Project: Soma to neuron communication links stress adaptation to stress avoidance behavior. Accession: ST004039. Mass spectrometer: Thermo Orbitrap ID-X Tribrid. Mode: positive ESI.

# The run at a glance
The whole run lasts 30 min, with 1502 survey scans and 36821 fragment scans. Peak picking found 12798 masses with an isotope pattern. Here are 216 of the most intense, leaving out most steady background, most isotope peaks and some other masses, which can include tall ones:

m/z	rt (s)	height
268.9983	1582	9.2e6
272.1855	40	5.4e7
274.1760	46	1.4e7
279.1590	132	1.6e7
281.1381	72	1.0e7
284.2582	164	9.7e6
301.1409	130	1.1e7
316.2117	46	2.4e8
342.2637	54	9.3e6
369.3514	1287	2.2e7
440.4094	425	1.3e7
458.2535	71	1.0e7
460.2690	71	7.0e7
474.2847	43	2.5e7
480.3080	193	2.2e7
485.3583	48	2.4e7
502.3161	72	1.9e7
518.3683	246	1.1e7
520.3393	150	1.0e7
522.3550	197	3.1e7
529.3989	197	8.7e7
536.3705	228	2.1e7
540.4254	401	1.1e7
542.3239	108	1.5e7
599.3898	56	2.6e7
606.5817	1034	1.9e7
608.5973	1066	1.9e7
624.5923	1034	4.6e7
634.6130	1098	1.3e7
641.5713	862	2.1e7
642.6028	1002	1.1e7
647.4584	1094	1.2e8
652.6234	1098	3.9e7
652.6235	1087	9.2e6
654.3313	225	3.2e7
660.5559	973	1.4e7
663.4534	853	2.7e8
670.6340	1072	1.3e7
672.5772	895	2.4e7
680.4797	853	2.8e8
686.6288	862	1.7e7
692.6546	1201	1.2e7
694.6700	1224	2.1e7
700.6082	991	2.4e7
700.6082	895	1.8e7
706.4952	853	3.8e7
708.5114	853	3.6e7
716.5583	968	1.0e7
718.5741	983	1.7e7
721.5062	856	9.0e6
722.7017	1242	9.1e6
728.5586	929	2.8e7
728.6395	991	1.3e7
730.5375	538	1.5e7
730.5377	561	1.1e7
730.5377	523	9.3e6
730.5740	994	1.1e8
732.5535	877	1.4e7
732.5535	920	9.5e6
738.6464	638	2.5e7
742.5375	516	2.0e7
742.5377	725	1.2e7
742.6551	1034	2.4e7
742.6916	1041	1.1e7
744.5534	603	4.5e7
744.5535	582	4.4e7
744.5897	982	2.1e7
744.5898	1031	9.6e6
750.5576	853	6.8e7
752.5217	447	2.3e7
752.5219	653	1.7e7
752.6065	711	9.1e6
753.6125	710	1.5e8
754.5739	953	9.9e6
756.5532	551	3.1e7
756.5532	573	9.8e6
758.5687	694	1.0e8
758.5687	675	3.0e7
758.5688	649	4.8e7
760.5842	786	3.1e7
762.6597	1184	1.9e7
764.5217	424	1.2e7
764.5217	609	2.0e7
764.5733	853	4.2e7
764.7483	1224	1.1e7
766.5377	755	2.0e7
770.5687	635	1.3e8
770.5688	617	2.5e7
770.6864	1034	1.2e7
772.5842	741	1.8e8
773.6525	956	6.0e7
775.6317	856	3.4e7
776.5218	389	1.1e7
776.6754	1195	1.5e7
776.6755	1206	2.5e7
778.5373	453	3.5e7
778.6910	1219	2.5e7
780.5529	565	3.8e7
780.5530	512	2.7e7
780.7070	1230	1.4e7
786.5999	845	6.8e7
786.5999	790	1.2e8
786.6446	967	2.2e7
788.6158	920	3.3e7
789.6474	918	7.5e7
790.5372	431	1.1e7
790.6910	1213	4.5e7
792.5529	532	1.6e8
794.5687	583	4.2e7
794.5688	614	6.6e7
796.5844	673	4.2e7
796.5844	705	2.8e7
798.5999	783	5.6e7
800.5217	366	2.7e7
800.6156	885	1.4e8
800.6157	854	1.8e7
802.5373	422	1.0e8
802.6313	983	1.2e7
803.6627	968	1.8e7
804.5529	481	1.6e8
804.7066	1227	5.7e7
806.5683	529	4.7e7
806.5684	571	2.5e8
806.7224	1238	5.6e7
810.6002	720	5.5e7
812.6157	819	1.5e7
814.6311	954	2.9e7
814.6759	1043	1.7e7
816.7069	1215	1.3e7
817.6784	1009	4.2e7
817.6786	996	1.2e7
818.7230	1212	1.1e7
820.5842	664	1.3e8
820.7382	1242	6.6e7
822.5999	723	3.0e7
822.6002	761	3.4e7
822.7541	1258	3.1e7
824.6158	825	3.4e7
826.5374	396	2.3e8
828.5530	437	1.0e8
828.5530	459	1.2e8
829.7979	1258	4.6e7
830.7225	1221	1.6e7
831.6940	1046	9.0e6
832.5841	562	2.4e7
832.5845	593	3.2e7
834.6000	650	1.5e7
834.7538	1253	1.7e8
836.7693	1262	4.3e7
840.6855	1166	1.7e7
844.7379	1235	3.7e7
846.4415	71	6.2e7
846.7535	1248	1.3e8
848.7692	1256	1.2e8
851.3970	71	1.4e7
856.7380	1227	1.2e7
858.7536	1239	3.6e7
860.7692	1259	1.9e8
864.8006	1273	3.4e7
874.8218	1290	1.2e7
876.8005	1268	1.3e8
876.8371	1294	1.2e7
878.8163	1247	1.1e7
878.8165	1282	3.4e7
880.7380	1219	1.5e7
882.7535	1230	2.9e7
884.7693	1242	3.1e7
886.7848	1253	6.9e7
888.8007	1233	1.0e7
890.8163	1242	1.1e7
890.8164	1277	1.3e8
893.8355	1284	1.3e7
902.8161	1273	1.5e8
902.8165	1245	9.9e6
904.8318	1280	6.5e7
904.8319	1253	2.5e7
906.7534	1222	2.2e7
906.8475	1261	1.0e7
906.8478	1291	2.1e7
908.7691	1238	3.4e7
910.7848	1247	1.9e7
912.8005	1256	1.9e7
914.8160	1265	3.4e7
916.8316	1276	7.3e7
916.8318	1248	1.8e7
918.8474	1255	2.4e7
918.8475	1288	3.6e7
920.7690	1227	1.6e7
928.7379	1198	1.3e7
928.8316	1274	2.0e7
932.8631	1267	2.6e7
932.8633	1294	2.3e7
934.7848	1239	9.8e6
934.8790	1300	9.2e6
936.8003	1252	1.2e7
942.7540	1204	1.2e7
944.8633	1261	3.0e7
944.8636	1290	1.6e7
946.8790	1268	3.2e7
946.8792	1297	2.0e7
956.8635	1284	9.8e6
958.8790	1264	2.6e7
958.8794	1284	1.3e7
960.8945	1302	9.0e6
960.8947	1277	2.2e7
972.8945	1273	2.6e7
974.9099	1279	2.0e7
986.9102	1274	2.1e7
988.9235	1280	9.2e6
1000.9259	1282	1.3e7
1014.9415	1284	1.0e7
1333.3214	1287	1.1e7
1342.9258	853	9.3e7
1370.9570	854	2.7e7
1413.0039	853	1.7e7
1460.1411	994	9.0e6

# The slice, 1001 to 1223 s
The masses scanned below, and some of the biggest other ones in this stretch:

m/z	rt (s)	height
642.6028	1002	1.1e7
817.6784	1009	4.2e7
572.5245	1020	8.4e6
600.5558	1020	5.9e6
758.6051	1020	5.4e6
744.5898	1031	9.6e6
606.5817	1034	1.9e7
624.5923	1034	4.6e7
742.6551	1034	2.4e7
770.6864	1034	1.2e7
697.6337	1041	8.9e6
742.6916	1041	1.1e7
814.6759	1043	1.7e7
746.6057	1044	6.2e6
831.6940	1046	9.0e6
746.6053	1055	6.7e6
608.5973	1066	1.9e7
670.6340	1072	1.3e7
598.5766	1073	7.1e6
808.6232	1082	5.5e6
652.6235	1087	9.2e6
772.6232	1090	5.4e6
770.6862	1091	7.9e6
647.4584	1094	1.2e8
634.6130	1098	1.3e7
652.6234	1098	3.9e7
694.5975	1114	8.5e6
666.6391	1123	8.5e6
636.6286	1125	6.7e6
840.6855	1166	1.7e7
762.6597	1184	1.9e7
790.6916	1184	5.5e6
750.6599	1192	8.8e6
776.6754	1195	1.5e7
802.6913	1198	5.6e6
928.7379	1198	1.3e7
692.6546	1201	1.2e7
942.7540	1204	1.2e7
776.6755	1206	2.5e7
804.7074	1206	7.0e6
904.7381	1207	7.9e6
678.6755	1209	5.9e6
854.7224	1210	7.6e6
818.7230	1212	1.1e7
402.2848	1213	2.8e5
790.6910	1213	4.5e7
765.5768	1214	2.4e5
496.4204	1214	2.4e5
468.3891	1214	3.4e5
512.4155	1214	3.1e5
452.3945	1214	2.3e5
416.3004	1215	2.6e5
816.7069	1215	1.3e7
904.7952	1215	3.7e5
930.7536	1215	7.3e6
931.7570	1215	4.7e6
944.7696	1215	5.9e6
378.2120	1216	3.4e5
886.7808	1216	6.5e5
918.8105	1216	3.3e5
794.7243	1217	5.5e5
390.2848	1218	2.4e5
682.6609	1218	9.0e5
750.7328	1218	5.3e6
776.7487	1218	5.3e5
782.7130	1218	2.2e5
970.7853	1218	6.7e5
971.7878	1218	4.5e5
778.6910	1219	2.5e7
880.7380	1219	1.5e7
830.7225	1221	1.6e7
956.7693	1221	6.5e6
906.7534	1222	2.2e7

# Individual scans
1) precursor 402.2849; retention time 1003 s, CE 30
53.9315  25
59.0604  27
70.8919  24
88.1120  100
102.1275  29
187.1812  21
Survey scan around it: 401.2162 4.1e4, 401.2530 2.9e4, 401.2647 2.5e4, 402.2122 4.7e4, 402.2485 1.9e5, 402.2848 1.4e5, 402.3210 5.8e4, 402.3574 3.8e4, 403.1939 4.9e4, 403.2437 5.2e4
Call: Ion formula C21H40NO6+; adduct and structure open. This scan alone may not settle the call. The spectrum may be mixed.
Peak assignments:
m/z 88.1120 C5H14N+
m/z 102.1275 C6H16N+

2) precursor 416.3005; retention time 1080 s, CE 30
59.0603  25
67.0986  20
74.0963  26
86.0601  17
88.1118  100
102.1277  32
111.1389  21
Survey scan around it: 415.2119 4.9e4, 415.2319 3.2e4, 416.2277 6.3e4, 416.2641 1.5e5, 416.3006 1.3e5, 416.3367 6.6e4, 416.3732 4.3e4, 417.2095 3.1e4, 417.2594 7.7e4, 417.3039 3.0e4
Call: Tentative composition C22H42NO6+. This scan alone may not settle the call. The spectrum may be mixed.
Peak assignments:
m/z 74.0963 C4H12N+
m/z 86.0601 C4H8NO+
m/z 88.1118 C5H14N+
m/z 102.1277 C6H16N+

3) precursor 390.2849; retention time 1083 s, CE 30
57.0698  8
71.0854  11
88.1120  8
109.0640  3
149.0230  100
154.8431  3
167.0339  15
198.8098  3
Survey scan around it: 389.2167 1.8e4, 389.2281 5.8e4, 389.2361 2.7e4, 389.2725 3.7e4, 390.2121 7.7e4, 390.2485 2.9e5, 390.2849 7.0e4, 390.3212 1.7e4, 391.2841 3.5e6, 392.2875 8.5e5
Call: Tentative composition C20H40NO6+. Another ion of the same compound would help confirm this. The spectrum may be mixed.
Peak assignments:
m/z 57.0698 C4H9+
m/z 71.0854 C5H11+
m/z 88.1120 C5H14N+
m/z 149.0230 C8H5O3+
m/z 167.0339 C8H7O4+

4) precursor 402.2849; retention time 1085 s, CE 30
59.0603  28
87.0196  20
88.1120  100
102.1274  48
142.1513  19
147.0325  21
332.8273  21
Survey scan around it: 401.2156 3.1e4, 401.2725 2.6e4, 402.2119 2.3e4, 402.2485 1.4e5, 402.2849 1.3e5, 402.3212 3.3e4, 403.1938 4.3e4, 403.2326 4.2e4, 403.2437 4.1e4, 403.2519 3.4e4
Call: Tentative composition C21H40NO6+. This scan alone may not settle the call. The spectrum may be mixed.
Peak assignments:
m/z 88.1120 C5H14N+
m/z 102.1274 C6H16N+

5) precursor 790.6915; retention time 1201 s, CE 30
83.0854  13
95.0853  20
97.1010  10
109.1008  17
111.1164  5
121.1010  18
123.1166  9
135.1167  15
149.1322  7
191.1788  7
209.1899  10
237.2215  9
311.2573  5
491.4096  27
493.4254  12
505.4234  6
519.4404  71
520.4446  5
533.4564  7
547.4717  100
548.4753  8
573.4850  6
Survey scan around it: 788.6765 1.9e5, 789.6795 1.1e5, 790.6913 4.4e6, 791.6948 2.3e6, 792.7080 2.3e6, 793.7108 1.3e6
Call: triacylglycerol; TG 46:3; C49H88O6; [M+NH4]+.
Peak assignments:
m/z 83.0854 C6H11+
m/z 95.0853 C7H11+
m/z 97.1010 C7H13+
m/z 109.1008 C8H13+
m/z 111.1164 C8H15+
m/z 121.1010 C9H13+
m/z 123.1166 C9H15+
m/z 135.1167 C10H15+
m/z 149.1322 C11H17+
m/z 191.1788 C14H23+
m/z 209.1899 C14H25O+
m/z 237.2215 C16H29O+
m/z 311.2573 C19H35O3+
m/z 491.4096 C31H55O4+
m/z 493.4254 C31H57O4+
m/z 505.4234 C32H57O4+
m/z 519.4404 C33H59O4+
m/z 533.4564 C34H61O4+
m/z 547.4717 C35H63O4+
m/z 573.4850 C37H65O4+

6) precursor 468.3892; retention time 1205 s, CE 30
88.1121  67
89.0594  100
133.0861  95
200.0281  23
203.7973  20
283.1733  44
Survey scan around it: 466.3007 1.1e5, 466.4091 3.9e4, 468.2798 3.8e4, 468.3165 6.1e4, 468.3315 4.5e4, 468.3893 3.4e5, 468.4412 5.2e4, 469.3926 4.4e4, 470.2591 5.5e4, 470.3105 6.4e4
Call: Tentative composition C24H54NO7+.

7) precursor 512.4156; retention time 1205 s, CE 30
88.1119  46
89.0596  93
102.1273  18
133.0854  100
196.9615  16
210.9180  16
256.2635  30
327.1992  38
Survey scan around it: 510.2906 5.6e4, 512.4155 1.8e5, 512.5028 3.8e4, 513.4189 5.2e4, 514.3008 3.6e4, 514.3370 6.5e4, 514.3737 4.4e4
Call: Ion formula C26H58NO8+; adduct and structure open. Likely class: Organooxygen compounds.
Peak assignments:
m/z 89.0596 C4H9O2+
m/z 133.0854 C6H13O3+
m/z 256.2635 C16H34NO+

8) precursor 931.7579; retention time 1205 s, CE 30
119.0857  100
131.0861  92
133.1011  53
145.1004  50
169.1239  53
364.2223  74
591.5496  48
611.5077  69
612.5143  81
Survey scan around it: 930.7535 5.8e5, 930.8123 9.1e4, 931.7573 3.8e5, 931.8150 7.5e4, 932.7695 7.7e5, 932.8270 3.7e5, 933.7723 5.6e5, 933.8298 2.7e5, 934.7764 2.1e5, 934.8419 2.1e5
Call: Ion formula C60H100NO6+; adduct and structure open. Likely class: Glycerolipids. The selected precursor is its M+1 isotope peak.

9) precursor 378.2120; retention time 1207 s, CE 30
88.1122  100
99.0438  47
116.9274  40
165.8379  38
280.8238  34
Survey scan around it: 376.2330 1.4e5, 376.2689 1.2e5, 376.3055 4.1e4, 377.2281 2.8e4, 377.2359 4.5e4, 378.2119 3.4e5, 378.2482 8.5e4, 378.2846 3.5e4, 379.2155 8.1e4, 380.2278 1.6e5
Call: Tentative composition C17H32NO8+. This scan alone may not settle the call.
Peak assignments:
m/z 88.1122 C5H14N+
m/z 99.0438 C5H7O2+

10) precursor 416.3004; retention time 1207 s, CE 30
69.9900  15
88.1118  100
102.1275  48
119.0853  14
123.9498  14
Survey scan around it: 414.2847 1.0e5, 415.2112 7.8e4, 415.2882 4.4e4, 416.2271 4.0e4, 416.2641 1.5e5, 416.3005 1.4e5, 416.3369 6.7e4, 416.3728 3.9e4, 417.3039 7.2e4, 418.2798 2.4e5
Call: Tentative composition C22H42NO6+. This scan alone may not settle the call. The spectrum may be mixed.
Peak assignments:
m/z 88.1118 C5H14N+
m/z 102.1275 C6H16N+
m/z 119.0853 C9H11+

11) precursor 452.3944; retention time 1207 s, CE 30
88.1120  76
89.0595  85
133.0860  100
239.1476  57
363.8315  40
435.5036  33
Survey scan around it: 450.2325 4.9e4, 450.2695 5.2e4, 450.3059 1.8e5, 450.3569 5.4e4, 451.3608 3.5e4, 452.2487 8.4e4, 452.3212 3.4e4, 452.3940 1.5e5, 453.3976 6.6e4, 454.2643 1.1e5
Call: Tentative composition C24H54NO6+. Likely class: Organooxygen compounds.
Peak assignments:
m/z 239.1476 C10H23O6+

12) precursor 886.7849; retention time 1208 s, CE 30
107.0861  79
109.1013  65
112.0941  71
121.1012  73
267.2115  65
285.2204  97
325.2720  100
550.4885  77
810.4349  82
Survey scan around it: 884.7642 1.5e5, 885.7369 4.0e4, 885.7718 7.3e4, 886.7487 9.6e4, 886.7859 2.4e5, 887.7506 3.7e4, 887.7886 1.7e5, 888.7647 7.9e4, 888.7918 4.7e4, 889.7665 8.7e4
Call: Tentative composition C56H104NO6+.

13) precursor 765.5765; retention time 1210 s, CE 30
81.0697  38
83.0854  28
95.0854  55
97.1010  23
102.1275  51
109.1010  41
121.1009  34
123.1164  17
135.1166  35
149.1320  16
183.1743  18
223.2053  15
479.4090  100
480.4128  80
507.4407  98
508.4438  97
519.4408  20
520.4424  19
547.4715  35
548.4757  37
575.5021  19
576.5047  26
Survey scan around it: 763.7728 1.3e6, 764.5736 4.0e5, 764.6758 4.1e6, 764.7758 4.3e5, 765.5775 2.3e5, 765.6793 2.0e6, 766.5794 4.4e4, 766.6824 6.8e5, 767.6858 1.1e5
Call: Fragments with one fitting formula: 149.1320 C11H17+, 135.1166 C10H15+, 123.1164 C9H15+, 121.1009 C9H13+, 109.1010 C8H13+, 102.1275 C6H16N+, 97.1010 C7H13+, 95.0854 C7H11+, 83.0854 C6H11+, 81.0697 C6H9+. No confident formula. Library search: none. The spectrum may be mixed.

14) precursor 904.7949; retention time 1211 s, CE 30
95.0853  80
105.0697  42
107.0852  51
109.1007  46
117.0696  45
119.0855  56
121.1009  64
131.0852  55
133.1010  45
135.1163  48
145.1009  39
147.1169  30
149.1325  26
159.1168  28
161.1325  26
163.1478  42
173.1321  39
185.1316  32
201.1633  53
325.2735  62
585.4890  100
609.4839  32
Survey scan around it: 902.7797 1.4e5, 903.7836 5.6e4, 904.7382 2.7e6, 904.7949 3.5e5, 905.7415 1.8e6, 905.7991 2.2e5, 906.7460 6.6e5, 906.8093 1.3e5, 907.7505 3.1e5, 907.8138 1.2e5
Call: Ion formula C56H106NO7+; adduct and structure open. Likely class: Glycerolipids. This scan alone may not settle the call. The spectrum may be mixed.
Peak assignments:
m/z 95.0853 C7H11+
m/z 105.0697 C8H9+
m/z 107.0852 C8H11+
m/z 109.1007 C8H13+
m/z 117.0696 C9H9+
m/z 119.0855 C9H11+
m/z 121.1009 C9H13+
m/z 131.0852 C10H11+
m/z 133.1010 C10H13+
m/z 135.1163 C10H15+
m/z 145.1009 C11H13+
m/z 147.1169 C11H15+
m/z 149.1325 C11H17+
m/z 159.1168 C12H15+
m/z 161.1325 C12H17+
m/z 163.1478 C12H19+
m/z 173.1321 C13H17+
m/z 185.1316 C14H17+
m/z 201.1633 C15H21+
m/z 325.2735 C20H37O3+

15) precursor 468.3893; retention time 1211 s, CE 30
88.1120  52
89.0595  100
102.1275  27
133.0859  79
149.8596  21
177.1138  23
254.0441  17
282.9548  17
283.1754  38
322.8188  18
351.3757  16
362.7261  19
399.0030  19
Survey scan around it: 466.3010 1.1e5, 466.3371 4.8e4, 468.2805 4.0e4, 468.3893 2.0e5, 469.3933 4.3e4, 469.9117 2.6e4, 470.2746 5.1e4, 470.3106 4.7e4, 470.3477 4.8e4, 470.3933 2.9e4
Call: Tentative composition C24H54NO7+. This scan alone may not settle the call.
Peak assignments:
m/z 283.1754 C12H27O7+

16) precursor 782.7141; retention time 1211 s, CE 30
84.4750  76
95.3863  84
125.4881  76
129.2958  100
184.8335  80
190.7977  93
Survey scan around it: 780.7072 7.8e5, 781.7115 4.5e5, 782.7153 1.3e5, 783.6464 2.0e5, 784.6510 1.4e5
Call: Tentative composition C48H94NO6+. The selected precursor is its M+2 isotope peak.

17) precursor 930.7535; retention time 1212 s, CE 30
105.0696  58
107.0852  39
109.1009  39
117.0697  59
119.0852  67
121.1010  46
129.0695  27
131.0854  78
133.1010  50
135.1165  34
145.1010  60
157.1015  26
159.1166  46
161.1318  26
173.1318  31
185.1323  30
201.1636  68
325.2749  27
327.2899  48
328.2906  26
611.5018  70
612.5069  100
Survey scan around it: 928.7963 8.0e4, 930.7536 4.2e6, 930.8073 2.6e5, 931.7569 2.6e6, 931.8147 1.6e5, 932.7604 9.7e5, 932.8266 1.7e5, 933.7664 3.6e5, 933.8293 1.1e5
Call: Ion formula C60H100NO6+; adduct and structure open. Likely class: Glycerolipids.
Peak assignments:
m/z 105.0696 C8H9+
m/z 107.0852 C8H11+
m/z 109.1009 C8H13+
m/z 117.0697 C9H9+
m/z 119.0852 C9H11+
m/z 121.1010 C9H13+
m/z 129.0695 C10H9+
m/z 131.0854 C10H11+
m/z 133.1010 C10H13+
m/z 135.1165 C10H15+
m/z 145.1010 C11H13+
m/z 157.1015 C12H13+
m/z 159.1166 C12H15+
m/z 161.1318 C12H17+
m/z 173.1318 C13H17+
m/z 185.1323 C14H17+
m/z 201.1636 C15H21+
m/z 325.2749 C23H35N+•
m/z 611.5018 C40H67O4+

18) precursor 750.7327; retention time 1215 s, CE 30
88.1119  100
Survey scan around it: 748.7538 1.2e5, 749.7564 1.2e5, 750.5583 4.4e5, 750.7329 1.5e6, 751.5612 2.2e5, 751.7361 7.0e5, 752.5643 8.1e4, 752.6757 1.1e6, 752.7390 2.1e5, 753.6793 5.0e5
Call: Tentative composition C48H96NO4+. This scan alone may not settle the call.

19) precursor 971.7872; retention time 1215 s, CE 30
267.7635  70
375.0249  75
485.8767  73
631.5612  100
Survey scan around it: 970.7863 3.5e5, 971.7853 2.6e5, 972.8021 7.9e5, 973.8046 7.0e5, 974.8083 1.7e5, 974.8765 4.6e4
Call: Tentative composition C63H104NO6+. The selected precursor is its M+1 isotope peak.

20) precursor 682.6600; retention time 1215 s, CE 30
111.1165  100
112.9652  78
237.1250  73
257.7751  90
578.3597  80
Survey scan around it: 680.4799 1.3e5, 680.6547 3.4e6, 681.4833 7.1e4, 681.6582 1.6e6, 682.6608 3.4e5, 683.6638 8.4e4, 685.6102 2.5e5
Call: Tentative composition C43H86NO4+. The selected precursor is its M+2 isotope peak.

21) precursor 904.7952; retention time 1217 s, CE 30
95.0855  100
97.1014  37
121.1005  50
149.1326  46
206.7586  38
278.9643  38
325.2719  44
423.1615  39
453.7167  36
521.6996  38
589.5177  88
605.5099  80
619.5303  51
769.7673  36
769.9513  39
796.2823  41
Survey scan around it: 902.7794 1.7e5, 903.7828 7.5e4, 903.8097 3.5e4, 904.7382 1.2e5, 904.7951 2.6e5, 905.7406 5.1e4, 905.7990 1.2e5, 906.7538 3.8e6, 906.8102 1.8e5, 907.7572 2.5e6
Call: Ion formula C56H106NO7+; adduct and structure open. This scan alone may not settle the call.

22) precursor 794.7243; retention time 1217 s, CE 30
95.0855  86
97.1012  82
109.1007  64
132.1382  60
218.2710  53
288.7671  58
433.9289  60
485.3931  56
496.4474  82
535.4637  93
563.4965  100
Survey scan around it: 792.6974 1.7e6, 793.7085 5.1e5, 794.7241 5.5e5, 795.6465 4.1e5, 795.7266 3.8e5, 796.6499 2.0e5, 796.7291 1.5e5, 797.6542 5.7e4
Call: Tentative composition C49H96NO6+. This scan alone may not settle the call.

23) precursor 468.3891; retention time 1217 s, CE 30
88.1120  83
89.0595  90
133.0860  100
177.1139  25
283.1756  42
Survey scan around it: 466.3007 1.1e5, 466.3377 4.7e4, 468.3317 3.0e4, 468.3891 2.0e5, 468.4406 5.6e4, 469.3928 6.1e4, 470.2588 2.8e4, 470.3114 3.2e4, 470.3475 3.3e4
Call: Tentative composition C24H54NO7+.

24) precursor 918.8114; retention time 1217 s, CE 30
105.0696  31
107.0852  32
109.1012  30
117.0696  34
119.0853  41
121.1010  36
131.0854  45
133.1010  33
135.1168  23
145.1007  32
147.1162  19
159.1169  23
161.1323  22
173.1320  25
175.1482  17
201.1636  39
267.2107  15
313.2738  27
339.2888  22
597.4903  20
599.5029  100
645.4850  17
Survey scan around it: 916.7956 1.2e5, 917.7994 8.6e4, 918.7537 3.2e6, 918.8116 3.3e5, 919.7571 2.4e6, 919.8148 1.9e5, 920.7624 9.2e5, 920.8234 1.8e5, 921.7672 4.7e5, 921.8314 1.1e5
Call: Ion formula C57H108NO7+; adduct and structure open. Likely class: Glycerolipids. This scan alone may not settle the call. The spectrum may be mixed.
Peak assignments:
m/z 105.0696 C8H9+
m/z 107.0852 C8H11+
m/z 109.1012 C8H13+
m/z 117.0696 C9H9+
m/z 119.0853 C9H11+
m/z 121.1010 C9H13+
m/z 131.0854 C10H11+
m/z 133.1010 C10H13+
m/z 135.1168 C10H15+
m/z 145.1007 C11H13+
m/z 147.1162 C11H15+
m/z 159.1169 C12H15+
m/z 161.1323 C12H17+
m/z 173.1320 C13H17+
m/z 175.1482 C13H19+
m/z 201.1636 C15H21+
m/z 267.2107 C20H27+
m/z 313.2738 C19H37O3+
m/z 339.2888 C21H39O3+

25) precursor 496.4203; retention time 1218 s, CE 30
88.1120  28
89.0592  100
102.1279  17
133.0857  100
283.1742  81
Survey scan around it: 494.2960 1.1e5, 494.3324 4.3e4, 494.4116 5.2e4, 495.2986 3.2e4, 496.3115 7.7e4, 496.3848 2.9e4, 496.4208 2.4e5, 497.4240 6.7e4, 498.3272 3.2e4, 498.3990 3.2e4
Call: Tentative composition C26H58NO7+.
Peak assignments:
m/z 283.1742 C12H27O7+

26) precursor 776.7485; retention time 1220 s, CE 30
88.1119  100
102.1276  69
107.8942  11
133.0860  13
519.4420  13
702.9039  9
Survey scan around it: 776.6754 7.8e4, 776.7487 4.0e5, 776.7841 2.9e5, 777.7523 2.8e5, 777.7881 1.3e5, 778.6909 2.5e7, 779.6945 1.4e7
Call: Fragments with one fitting formula: 133.0860 C6H13O3+, 102.1276 C6H16N+, 88.1119 C5H14N+. No confident formula. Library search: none.

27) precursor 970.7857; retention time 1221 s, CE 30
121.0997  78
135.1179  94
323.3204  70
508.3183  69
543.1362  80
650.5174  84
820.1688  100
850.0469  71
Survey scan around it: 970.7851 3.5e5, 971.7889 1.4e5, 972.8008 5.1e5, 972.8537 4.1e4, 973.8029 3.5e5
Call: Tentative composition C63H104NO6+.

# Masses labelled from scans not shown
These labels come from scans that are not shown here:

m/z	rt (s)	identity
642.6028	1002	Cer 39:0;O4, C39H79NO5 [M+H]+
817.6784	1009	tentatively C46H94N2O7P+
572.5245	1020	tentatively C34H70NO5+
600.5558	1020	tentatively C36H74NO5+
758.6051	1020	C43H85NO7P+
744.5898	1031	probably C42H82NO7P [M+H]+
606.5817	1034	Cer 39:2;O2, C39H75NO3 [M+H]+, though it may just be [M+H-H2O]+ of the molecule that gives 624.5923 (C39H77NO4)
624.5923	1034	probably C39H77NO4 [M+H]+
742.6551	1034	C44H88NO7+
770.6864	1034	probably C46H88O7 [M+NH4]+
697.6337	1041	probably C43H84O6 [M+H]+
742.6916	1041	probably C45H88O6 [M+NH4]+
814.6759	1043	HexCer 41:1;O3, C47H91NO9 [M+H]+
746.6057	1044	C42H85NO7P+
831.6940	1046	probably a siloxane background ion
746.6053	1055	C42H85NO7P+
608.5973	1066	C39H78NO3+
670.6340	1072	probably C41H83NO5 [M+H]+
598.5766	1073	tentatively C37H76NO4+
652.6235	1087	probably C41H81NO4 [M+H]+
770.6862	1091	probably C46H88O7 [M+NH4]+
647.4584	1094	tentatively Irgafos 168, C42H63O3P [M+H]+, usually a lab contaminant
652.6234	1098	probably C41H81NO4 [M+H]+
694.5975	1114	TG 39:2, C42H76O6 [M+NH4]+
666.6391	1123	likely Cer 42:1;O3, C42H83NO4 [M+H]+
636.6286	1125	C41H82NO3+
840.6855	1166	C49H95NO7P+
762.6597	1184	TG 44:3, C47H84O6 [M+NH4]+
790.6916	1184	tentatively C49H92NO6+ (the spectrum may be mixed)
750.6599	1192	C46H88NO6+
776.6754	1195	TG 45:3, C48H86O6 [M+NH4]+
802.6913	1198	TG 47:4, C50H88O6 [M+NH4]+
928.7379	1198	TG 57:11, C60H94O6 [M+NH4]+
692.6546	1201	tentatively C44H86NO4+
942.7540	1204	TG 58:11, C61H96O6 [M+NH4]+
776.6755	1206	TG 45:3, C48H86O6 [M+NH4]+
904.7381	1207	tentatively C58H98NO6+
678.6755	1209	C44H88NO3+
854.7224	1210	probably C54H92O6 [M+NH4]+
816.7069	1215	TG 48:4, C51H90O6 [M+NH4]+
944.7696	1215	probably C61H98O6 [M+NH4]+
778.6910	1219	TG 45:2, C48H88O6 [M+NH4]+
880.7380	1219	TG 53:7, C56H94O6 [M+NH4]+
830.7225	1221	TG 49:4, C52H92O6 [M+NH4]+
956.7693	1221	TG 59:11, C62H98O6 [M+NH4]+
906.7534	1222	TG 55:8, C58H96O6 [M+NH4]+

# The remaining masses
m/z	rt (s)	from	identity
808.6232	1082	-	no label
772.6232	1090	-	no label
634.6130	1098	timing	probably [M+H-H2O]+ of the molecule that gives 652.6234 (C41H81NO4)
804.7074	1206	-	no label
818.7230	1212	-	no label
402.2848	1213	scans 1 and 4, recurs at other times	probably C21H40NO6+ (the spectrum may be mixed) (perhaps background, or a peak's tail)
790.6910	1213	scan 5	TG 46:3, C49H88O6 [M+NH4]+
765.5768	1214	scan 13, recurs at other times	no label (perhaps background, or a peak's tail)
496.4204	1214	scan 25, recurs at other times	tentatively C26H58NO7+ (perhaps background, or a peak's tail)
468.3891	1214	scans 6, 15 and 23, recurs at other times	tentatively C24H54NO7+ (perhaps background, or a peak's tail)
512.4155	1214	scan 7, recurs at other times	C26H58NO8+ (perhaps background, or a peak's tail)
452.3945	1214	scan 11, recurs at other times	tentatively C24H54NO6+ (perhaps background, or a peak's tail)
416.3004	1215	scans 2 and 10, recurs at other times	tentatively C22H42NO6+ (the spectrum may be mixed) (perhaps background, or a peak's tail)
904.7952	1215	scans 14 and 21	probably C56H106NO7+ (the spectrum may be mixed)
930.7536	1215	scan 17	C60H100NO6+
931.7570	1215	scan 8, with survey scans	probably an isotope peak of 930.7536
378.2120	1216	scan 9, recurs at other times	tentatively C17H32NO8+ (perhaps background, or a peak's tail)
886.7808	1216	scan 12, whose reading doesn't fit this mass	no label
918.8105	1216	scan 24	probably C57H108NO7+ (the spectrum may be mixed)
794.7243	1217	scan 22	tentatively C49H96NO6+
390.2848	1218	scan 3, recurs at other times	tentatively C20H40NO6+ (the spectrum may be mixed) (perhaps background, or a peak's tail)
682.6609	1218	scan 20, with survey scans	probably an isotope peak of 680.6545
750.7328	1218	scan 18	tentatively C48H96NO4+
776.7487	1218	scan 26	no label
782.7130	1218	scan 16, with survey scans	probably an isotope peak of 778.6910
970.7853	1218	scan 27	tentatively C63H104NO6+
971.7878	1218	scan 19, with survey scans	probably an isotope peak of 970.7853

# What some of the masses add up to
- At 1098 s, 2 masses probably come from one molecule, C41H81NO4: 652.6234 [M+H]+ and 634.6130 [M+H-H2O]+.